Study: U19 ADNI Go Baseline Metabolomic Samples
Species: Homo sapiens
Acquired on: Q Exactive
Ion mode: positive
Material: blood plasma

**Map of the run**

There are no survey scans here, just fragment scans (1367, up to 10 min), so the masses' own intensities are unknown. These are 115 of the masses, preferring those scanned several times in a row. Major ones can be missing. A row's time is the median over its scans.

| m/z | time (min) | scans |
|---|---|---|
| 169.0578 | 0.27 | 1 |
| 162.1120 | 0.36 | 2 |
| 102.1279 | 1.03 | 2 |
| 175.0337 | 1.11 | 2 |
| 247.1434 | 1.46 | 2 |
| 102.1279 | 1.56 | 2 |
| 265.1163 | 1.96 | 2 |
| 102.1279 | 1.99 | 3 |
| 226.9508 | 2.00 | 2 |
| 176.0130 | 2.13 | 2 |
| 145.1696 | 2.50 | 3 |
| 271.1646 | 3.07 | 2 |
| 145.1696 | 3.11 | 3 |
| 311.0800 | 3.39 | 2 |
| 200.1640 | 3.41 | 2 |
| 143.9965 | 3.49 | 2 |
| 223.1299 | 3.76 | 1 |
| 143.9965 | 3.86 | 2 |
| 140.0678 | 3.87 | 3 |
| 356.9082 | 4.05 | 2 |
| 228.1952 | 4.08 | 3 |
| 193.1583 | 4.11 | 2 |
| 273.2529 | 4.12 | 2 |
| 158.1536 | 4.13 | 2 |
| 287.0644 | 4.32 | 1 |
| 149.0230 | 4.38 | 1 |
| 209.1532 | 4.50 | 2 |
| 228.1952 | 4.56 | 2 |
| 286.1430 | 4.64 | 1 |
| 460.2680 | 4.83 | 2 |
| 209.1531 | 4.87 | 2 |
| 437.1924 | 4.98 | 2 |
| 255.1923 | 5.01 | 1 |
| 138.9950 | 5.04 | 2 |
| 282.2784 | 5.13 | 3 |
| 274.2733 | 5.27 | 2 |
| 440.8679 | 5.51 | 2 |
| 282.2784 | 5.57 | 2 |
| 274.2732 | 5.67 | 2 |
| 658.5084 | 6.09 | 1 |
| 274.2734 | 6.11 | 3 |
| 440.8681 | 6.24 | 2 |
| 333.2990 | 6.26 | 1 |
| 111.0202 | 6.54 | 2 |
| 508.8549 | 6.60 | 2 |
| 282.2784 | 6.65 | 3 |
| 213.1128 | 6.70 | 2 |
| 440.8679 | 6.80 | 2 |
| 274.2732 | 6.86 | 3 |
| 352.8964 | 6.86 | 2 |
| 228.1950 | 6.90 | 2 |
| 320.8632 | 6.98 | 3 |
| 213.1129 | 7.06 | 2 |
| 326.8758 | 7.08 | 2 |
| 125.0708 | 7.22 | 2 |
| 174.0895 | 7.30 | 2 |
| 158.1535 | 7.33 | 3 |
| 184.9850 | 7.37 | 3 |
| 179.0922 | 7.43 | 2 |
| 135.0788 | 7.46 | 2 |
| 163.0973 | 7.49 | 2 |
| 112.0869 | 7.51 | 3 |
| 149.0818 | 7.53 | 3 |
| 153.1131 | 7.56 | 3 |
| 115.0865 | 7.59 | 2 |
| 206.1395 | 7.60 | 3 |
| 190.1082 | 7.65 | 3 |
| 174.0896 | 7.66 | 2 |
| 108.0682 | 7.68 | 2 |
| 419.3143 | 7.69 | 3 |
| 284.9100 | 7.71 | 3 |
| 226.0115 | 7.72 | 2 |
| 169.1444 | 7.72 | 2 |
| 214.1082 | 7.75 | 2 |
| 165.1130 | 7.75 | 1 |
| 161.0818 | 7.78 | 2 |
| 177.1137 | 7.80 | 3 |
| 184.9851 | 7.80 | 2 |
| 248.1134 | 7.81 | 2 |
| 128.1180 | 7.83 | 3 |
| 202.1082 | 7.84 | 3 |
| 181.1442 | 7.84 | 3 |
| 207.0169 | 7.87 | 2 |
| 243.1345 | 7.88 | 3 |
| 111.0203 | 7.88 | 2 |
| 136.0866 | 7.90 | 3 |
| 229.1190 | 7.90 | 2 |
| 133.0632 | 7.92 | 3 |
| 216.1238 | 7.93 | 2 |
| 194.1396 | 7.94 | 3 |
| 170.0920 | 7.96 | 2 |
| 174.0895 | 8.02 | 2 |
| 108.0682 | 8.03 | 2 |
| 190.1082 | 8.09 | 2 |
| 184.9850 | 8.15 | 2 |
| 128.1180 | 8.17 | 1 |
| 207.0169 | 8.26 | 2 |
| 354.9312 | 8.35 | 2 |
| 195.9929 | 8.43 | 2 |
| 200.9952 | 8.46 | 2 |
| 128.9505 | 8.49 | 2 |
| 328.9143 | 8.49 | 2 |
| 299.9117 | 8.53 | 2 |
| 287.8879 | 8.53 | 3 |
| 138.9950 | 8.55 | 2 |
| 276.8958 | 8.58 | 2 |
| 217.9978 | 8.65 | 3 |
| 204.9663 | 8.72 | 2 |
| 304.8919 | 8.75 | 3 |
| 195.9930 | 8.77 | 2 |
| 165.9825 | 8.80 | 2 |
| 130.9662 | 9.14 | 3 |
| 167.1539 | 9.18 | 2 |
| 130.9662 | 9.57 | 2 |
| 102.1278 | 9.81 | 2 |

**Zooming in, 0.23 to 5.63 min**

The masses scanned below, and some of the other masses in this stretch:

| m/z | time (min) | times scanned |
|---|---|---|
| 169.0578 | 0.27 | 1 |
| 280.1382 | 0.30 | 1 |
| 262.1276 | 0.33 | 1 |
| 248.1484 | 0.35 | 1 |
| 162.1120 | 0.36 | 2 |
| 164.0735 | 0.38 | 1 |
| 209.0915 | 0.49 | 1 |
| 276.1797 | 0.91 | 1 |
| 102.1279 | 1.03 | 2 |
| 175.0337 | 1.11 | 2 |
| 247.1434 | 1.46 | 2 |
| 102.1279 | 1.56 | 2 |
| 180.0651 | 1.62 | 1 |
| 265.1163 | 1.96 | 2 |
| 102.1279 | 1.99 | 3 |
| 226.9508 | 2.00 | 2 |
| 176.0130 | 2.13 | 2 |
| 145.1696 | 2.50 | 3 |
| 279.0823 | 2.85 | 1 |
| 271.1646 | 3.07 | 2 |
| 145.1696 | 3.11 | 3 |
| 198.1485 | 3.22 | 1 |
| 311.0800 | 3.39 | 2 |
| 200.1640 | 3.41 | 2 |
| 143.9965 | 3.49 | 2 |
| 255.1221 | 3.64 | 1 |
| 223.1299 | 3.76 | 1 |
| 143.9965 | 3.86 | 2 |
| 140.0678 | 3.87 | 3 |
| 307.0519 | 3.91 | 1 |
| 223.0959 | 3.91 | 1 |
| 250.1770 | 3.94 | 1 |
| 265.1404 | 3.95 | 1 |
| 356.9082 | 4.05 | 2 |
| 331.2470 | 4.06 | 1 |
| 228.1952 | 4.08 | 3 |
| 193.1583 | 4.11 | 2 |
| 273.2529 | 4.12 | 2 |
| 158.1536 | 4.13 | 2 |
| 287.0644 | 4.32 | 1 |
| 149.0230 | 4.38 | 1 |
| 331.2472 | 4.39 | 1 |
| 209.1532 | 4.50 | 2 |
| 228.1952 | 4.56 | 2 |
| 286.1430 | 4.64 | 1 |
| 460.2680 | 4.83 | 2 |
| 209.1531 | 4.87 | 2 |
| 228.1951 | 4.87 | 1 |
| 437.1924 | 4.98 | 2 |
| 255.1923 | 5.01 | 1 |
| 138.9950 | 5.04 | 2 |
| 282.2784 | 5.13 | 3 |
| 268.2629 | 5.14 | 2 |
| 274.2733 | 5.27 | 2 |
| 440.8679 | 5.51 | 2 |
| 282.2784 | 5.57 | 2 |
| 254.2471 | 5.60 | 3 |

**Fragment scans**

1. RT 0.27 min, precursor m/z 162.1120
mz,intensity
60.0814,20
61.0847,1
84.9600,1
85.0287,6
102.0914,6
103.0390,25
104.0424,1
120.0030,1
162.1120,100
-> Composition C7H16NO3+; not identified further. Confidence 1.00.
Peak formulas, by exact mass: 60.0814 C3H10N+; 85.0287 C4H5O2+; 102.0914 C5H12NO+; 103.0390 C4H7O3+; 162.1120 C7H16NO3+ (precursor)

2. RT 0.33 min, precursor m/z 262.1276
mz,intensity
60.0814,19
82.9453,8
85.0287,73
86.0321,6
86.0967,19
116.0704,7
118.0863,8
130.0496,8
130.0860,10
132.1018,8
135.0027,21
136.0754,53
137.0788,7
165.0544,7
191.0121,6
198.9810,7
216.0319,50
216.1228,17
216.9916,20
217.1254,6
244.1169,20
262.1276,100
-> Composition C11H20NO6+; not identified further. Confidence 0.97.
Peak formulas, by exact mass: 60.0814 C3H10N+; 85.0287 C4H5O2+; 86.0967 C5H12N+; 116.0704 C5H10NO2+; 118.0863 C5H12NO2+; 130.0496 C5H8NO3+; 130.0860 C6H12NO2+; 132.1018 C6H14NO2+; 136.0754 C8H10NO+; 165.0544 C9H9O3+; 216.1228 C10H18NO4+; 244.1169 C11H18NO5+; 262.1276 C11H20NO6+ (precursor)

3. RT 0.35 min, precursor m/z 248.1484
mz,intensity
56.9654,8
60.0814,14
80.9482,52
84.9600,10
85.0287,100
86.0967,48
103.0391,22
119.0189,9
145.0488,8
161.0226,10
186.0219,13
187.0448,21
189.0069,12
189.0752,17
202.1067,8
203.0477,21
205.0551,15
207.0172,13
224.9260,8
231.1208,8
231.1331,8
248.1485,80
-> acylcarnitine; CAR 4:0;O; C11H21NO5; [M+H]+.
Peak formulas, by exact mass: 60.0814 C3H10N+; 85.0287 C4H5O2+; 86.0967 C5H12N+; 103.0391 C4H7O3+; 145.0488 C6H9O4+; 189.0752 C8H13O5+; 202.1067 C9H16NO4+; 248.1485 C11H22NO5+ (precursor)

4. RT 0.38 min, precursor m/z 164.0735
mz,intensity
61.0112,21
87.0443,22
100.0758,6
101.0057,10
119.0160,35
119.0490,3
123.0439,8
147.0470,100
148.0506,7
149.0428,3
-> Composition C6H14NO2S+; not identified further. Confidence 1.00. Class: Carboxylic acids and derivatives.
Peak formulas, by exact mass: 61.0112 C2H5S+; 87.0443 C4H7O2+; 100.0758 C5H10NO+; 101.0057 C4H5OS+; 119.0160 C4H7O2S+; 147.0470 C6H11O2S+

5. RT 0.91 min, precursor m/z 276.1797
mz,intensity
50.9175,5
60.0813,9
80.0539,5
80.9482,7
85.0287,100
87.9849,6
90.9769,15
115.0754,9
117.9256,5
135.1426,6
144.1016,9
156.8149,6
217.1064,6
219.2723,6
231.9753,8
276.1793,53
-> Fragments are those of a acylcarnitine. Mass fits CAR 6:0;O, C13H25NO5, as [M+H]+. Only the carbons, unsaturation and extra oxygens of the chain are known.
Peak formulas, by exact mass: 60.0813 C3H10N+; 85.0287 C4H5O2+; 115.0754 C6H11O2+; 144.1016 C7H14NO2+; 217.1064 C10H17O5+; 276.1793 C13H26NO5+ (precursor)

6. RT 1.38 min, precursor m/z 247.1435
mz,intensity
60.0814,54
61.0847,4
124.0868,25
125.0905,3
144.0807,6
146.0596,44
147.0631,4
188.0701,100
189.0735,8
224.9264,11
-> C14H18N2O2, seen as [M+H]+. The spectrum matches Hypaphorine, C[N+](C)(C)C(Cc1c[nH]c2ccccc12)C(=O)[O-] (MSI level 2). Compound class: Organic acids and derivatives / Carboxylic acids and derivatives.
Peak formulas, by exact mass: 60.0814 C3H10N+ protonated trimethylamine; 144.0807 C10H10N+; 146.0596 C9H8NO+; 188.0701 C11H10NO2+

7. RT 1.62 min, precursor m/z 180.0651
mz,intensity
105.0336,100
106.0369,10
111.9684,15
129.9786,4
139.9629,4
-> Composition C9H10NO3+; not identified further. Confidence 1.00. Class: Benzene and substituted derivatives.
Peak formulas, by exact mass: 105.0336 C7H5O+

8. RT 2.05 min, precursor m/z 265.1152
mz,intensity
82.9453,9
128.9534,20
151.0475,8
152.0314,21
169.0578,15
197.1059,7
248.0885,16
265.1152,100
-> Composition C11H18N2NaO4+; not identified further. Confidence 0.98. Class: Carboxylic acids and derivatives. Another ion of the same compound would help confirm this.
Peak formulas, by exact mass: 151.0475 C5H8N2NaO2+; 152.0314 C5H7NNaO3+; 169.0578 C5H10N2NaO3+; 248.0885 C11H15NNaO4+; 265.1152 C11H18N2NaO4+ (precursor)

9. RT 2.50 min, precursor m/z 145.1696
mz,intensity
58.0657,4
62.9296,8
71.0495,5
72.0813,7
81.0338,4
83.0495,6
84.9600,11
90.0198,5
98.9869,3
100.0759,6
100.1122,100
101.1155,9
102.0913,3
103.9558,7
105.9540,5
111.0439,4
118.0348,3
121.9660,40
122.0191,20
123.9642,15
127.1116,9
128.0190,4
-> C8H21N2+; most likely C8H20N2 as [M+H]+. No structure assigned. Confidence 0.92. Class: Organonitrogen compounds.
Peak formulas, by exact mass: 58.0657 C3H8N+; 72.0813 C4H10N+; 100.1122 C6H14N+
Ranked candidates for C8H20N2 [M+H]+: N,N'-diethylbutane-1,4-diamine, CCNCCCCNCC (0.28); other (0.72)

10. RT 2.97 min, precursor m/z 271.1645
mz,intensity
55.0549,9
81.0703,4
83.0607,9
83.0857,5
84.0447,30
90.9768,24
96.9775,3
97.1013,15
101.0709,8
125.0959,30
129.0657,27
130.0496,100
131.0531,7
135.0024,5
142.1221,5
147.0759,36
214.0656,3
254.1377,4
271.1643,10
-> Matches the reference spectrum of FA 8:1 amide of glutamine: C13H22N2O4, ion [M+H]+. Belongs to N-acyl amide.
Peak formulas, by exact mass: 55.0549 C4H7+; 81.0703 C6H9+; 83.0607 C4H7N2+; 83.0857 C6H11+; 84.0447 C4H6NO+; 97.1013 C7H13+; 101.0709 C4H9N2O+; 125.0959 C8H13O+; 129.0657 C5H9N2O2+; 130.0496 C5H8NO3+; 142.1221 C8H16NO+; 147.0759 C5H11N2O3+; 254.1377 C13H20NO4+; 271.1643 C13H23N2O4+ (precursor)

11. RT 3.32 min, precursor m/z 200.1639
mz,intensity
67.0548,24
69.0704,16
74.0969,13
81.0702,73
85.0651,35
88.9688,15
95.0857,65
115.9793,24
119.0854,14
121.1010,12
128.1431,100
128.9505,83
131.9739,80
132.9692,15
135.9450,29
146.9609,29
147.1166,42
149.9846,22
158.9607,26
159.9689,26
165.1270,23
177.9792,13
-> Composition C11H22NO2+; not identified further. Confidence 0.96.
Peak formulas, by exact mass: 67.0548 C5H7+; 69.0704 C5H9+; 81.0702 C6H9+; 85.0651 C5H9O+; 95.0857 C7H11+; 119.0854 C9H11+; 121.1010 C9H13+; 147.1166 C11H15+; 165.1270 C11H17O+

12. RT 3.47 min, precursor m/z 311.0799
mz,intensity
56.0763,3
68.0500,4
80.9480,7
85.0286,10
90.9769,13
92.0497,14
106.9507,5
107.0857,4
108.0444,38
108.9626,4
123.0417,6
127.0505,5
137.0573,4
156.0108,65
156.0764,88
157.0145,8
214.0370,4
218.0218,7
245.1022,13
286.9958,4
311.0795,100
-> C12H14N4O4S, [M+H]+: Sulfadimethoxine or an isomer (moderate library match). COc1nc(NS(=O)(=O)c2ccc(N)cc2)cc(OC)n1 Ambiguous: Sulfadoxine (COc1ncnc(NS(=O)(=O)c2ccc(N)cc2)c1OC) fits too. Class: Benzene and substituted derivatives.
Peak formulas, by exact mass: 92.0497 C6H6N+; 108.0444 C6H6NO+; 127.0505 C5H7N2O2+; 156.0108 C6H6NO2S+; 156.0764 C6H10N3O2+; 218.0218 C6H8N3O4S+; 245.1022 C12H13N4O2+; 311.0795 C12H15N4O4S+ (precursor)

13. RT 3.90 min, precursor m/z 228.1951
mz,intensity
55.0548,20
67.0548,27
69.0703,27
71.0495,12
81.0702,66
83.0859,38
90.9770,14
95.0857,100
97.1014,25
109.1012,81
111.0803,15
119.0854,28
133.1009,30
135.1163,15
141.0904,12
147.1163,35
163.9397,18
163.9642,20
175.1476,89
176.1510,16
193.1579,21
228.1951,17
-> Composition C13H26NO2+; not identified further. Confidence 1.00.
Peak formulas, by exact mass: 55.0548 C4H7+; 67.0548 C5H7+; 69.0703 C5H9+; 71.0495 C4H7O+; 81.0702 C6H9+; 83.0859 C6H11+; 95.0857 C7H11+; 97.1014 C7H13+; 109.1012 C8H13+; 111.0803 C7H11O+; 119.0854 C9H11+; 133.1009 C10H13+; 135.1163 C10H15+; 141.0904 C8H13O2+; 147.1163 C11H15+; 175.1476 C13H19+; 193.1579 C13H21O+; 228.1951 C13H26NO2+ (precursor)

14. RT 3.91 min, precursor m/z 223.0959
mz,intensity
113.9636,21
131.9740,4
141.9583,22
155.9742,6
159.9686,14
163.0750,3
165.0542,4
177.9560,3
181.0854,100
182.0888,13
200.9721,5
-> C12H15O4+; most likely C12H14O4 as [M+H]+. No structure assigned. Confidence 0.88.
Peak formulas, by exact mass: 165.0542 C9H9O3+; 181.0854 C10H13O3+
Ranked candidates: CMPF, CCCc1oc(CCC(=O)O)c(C(=O)O)c1C as [M+H-H2O]+ (0.10); (5-hydroxy-4-methoxy-2-prop-1-enylphenyl) acetate, CC=Cc1cc(OC)c(O)cc1OC(C)=O as [M+H]+ (0.05); 6-hydroxy-7-methoxy-4,4-dimethyl-3H-chromen-2-one, COc1cc2c(cc1O)C(C)(C)CC(=O)O2 as [M+H]+ (0.03); 5,7-dimethoxy-4-methyl-3,4-dihydrochromen-2-one, COc1cc(OC)c2c(c1)OC(=O)CC2C as [M+H]+ (0.03); other (0.79)

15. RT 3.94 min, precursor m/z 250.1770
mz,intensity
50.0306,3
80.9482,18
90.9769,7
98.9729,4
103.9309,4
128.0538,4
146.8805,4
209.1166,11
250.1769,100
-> Composition C13H25NNaO2+; not identified further. Another ion of the same compound would help confirm this.

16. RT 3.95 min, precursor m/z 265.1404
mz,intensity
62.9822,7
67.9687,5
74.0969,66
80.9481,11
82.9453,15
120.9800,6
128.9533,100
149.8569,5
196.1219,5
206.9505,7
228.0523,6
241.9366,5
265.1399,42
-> Ion formula probably C13H22NaO4+. Another ion of the same compound would help confirm this. Much of the strong signal is not assigned to this ion.

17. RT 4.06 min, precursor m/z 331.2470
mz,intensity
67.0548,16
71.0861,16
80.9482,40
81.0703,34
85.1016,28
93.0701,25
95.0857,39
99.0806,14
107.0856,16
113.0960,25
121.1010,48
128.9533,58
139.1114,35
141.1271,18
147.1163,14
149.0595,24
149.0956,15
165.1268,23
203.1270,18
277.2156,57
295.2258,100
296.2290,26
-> C18H35O5+; most likely C18H34O5 as [M+H]+. No structure assigned. Confidence 0.97.
Peak formulas, by exact mass: 67.0548 C5H7+; 71.0861 C5H11+; 81.0703 C6H9+; 85.1016 C6H13+; 93.0701 C7H9+; 95.0857 C7H11+; 99.0806 C6H11O+; 107.0856 C8H11+; 113.0960 C7H13O+; 121.1010 C9H13+; 139.1114 C9H15O+; 141.1271 C9H17O+; 147.1163 C11H15+; 149.0595 C9H9O2+; 149.0956 C10H13O+; 165.1268 C11H17O+; 203.1270 C10H19O4+; 277.2156 C18H29O2+; 295.2258 C18H31O3+

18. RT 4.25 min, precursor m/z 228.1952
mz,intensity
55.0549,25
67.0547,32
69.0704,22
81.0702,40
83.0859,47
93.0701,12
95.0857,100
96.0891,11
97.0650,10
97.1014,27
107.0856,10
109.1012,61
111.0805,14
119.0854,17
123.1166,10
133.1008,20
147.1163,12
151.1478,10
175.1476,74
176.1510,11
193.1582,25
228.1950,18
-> Composition C13H26NO2+; not identified further. Confidence 1.00. Class: Fatty Acyls.
Peak formulas, by exact mass: 55.0549 C4H7+; 67.0547 C5H7+; 69.0704 C5H9+; 81.0702 C6H9+; 83.0859 C6H11+; 93.0701 C7H9+; 95.0857 C7H11+; 97.0650 C6H9O+; 97.1014 C7H13+; 107.0856 C8H11+; 109.1012 C8H13+; 111.0805 C7H11O+; 119.0854 C9H11+; 123.1166 C9H15+; 133.1008 C10H13+; 147.1163 C11H15+; 151.1478 C11H19+; 175.1476 C13H19+; 193.1582 C13H21O+; 228.1950 C13H26NO2+ (precursor)

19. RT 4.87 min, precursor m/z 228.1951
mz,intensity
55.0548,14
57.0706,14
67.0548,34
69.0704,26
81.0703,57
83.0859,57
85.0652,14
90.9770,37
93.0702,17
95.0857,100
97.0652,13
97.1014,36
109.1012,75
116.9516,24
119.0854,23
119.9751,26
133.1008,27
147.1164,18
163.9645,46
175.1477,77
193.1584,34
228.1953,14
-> Composition C13H26NO2+; not identified further. Confidence 1.00.
Peak formulas, by exact mass: 55.0548 C4H7+; 57.0706 C4H9+; 67.0548 C5H7+; 69.0704 C5H9+; 81.0703 C6H9+; 83.0859 C6H11+; 85.0652 C5H9O+; 93.0702 C7H9+; 95.0857 C7H11+; 97.0652 C6H9O+; 97.1014 C7H13+; 109.1012 C8H13+; 119.0854 C9H11+; 133.1008 C10H13+; 147.1164 C11H15+; 175.1477 C13H19+; 193.1584 C13H21O+; 228.1953 C13H26NO2+ (precursor)

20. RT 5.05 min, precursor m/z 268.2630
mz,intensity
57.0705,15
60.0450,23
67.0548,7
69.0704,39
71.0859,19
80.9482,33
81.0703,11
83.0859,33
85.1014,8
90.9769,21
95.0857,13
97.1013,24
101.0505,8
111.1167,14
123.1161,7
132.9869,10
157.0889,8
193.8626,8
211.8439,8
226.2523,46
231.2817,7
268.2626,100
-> Composition C17H34NO+; not identified further. Confidence 0.99.
Peak formulas, by exact mass: 57.0705 C4H9+; 60.0450 C2H6NO+; 67.0548 C5H7+; 69.0704 C5H9+; 71.0859 C5H11+; 81.0703 C6H9+; 83.0859 C6H11+; 85.1014 C6H13+; 95.0857 C7H11+; 97.1013 C7H13+; 111.1167 C8H15+; 123.1161 C9H15+; 226.2523 C15H32N+; 268.2626 C17H34NO+ (precursor)

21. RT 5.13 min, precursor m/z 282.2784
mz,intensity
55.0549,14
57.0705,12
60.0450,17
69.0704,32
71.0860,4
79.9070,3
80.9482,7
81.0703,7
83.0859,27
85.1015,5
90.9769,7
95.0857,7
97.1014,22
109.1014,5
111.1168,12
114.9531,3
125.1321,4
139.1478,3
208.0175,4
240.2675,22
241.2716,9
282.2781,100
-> Composition C18H36NO+; not identified further. Confidence 1.00.
Peak formulas, by exact mass: 55.0549 C4H7+; 57.0705 C4H9+; 60.0450 C2H6NO+; 69.0704 C5H9+; 71.0860 C5H11+; 81.0703 C6H9+; 83.0859 C6H11+; 85.1015 C6H13+; 95.0857 C7H11+; 97.1014 C7H13+; 109.1014 C8H13+; 111.1168 C8H15+; 125.1321 C9H17+; 139.1478 C10H19+; 240.2675 C16H34N+; 282.2781 C18H36NO+ (precursor)
Ranked candidates: N-[(E)-hexadec-2-enyl]acetamide, CCCCCCCCCCCCCC=CCNC(C)=O as [M+H]+ (0.44); N-[(2S,3R)-3-hydroxyhexadecan-2-yl]acetamide, CCCCCCCCCCCCCC(O)C(C)NC(C)=O as [M+H-H2O]+ (0.08); other (0.48)

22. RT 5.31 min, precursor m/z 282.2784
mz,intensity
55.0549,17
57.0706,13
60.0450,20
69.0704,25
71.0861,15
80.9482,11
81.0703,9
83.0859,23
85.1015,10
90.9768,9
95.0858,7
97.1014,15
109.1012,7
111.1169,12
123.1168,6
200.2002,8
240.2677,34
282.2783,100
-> Composition C18H36NO+; not identified further. Confidence 1.00.
Peak formulas, by exact mass: 55.0549 C4H7+; 57.0706 C4H9+; 60.0450 C2H6NO+; 69.0704 C5H9+; 71.0861 C5H11+; 81.0703 C6H9+; 83.0859 C6H11+; 85.1015 C6H13+; 95.0858 C7H11+; 97.1014 C7H13+; 109.1012 C8H13+; 111.1169 C8H15+; 123.1168 C9H15+; 200.2002 C12H26NO+; 240.2677 C16H34N+; 282.2783 C18H36NO+ (precursor)
Ranked candidates: N-[(E)-hexadec-2-enyl]acetamide, CCCCCCCCCCCCCC=CCNC(C)=O as [M+H]+ (0.44); N-[(2S,3R)-3-hydroxyhexadecan-2-yl]acetamide, CCCCCCCCCCCCCC(O)C(C)NC(C)=O as [M+H-H2O]+ (0.08); other (0.48)

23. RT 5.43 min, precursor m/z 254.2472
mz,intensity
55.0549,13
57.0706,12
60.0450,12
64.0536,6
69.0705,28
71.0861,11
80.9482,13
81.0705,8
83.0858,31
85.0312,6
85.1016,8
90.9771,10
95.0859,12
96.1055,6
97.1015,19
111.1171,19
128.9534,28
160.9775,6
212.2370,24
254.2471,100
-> Composition C16H32NO+; not identified further. Confidence 1.00.
Peak formulas, by exact mass: 55.0549 C4H7+; 57.0706 C4H9+; 60.0450 C2H6NO+; 69.0705 C5H9+; 71.0861 C5H11+; 81.0705 C6H9+; 83.0858 C6H11+; 85.1016 C6H13+; 95.0859 C7H11+; 97.1015 C7H13+; 111.1171 C8H15+; 212.2370 C14H30N+; 254.2471 C16H32NO+ (precursor)
Ranked candidates: N-[(Z)-tetradec-9-enyl]acetamide, CCCCC=CCCCCCCCCNC(C)=O as [M+H]+ (0.12); N-(3-hydroxytetradecan-2-yl)acetamide, CCCCCCCCCCCC(O)C(C)NC(C)=O as [M+H-H2O]+ (0.07); other (0.81)

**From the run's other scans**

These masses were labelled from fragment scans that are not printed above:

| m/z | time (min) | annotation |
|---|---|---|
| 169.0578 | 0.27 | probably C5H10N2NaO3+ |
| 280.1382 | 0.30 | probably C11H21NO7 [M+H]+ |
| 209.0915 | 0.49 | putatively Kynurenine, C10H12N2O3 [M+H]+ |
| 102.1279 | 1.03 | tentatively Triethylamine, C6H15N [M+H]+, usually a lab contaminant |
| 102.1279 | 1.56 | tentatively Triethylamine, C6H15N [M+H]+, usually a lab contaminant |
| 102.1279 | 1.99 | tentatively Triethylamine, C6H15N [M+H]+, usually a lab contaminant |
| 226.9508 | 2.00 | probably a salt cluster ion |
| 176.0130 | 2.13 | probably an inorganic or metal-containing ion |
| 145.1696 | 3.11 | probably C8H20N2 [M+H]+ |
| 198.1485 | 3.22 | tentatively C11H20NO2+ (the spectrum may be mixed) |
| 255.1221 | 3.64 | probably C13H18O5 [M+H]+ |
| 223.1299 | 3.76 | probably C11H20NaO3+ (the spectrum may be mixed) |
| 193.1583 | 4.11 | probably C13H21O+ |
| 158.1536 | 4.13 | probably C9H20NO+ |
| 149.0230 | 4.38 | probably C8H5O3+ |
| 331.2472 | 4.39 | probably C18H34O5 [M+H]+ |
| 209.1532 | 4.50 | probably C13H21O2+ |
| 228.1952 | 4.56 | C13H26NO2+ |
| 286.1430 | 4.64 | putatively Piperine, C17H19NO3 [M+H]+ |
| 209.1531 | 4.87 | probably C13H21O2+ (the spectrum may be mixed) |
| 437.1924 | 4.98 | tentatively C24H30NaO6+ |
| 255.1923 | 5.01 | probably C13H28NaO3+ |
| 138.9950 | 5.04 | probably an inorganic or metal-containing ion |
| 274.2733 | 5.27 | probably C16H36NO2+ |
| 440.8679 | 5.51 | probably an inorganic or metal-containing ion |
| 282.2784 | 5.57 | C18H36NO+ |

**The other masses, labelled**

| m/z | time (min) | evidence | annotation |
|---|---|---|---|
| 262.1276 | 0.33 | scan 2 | C11H20NO6+ |
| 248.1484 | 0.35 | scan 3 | CAR 4:0;O, C11H21NO5 [M+H]+ |
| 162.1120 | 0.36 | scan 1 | C7H16NO3+ |
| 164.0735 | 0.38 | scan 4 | C6H14NO2S+ |
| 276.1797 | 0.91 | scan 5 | CAR 6:0;O, C13H25NO5 [M+H]+ |
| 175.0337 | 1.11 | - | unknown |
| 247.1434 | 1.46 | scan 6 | putatively Hypaphorine, C14H18N2O2 [M+H]+ |
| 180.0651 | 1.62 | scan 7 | C9H10NO3+ |
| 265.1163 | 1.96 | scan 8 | probably C11H18N2NaO4+ |
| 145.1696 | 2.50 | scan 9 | probably C8H20N2 [M+H]+ |
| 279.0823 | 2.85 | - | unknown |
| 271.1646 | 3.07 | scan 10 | putatively FA 8:1 amide of glutamine, C13H22N2O4 [M+H]+ |
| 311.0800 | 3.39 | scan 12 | tentatively Sulfadimethoxine or an isomer, C12H14N4O4S [M+H]+, often an added standard |
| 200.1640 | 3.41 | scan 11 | C11H22NO2+ |
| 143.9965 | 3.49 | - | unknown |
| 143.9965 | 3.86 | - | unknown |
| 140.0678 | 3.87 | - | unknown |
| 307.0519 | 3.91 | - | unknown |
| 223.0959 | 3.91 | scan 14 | probably C12H14O4 [M+H]+ |
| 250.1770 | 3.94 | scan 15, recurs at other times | probably C13H25NNaO2+ (perhaps background, or a peak's tail) |
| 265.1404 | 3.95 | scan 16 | tentatively C13H22NaO4+ (the spectrum may be mixed) |
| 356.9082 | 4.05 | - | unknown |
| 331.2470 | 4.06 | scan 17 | probably C18H34O5 [M+H]+ |
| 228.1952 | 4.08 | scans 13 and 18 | C13H26NO2+ |
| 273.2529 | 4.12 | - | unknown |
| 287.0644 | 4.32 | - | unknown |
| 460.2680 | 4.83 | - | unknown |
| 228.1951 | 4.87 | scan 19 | C13H26NO2+ |
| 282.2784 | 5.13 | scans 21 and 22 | C18H36NO+ |
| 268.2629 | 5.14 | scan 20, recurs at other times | C17H34NO+ (perhaps background, or a peak's tail) |
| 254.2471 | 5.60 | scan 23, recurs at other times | C16H32NO+ (perhaps background, or a peak's tail) |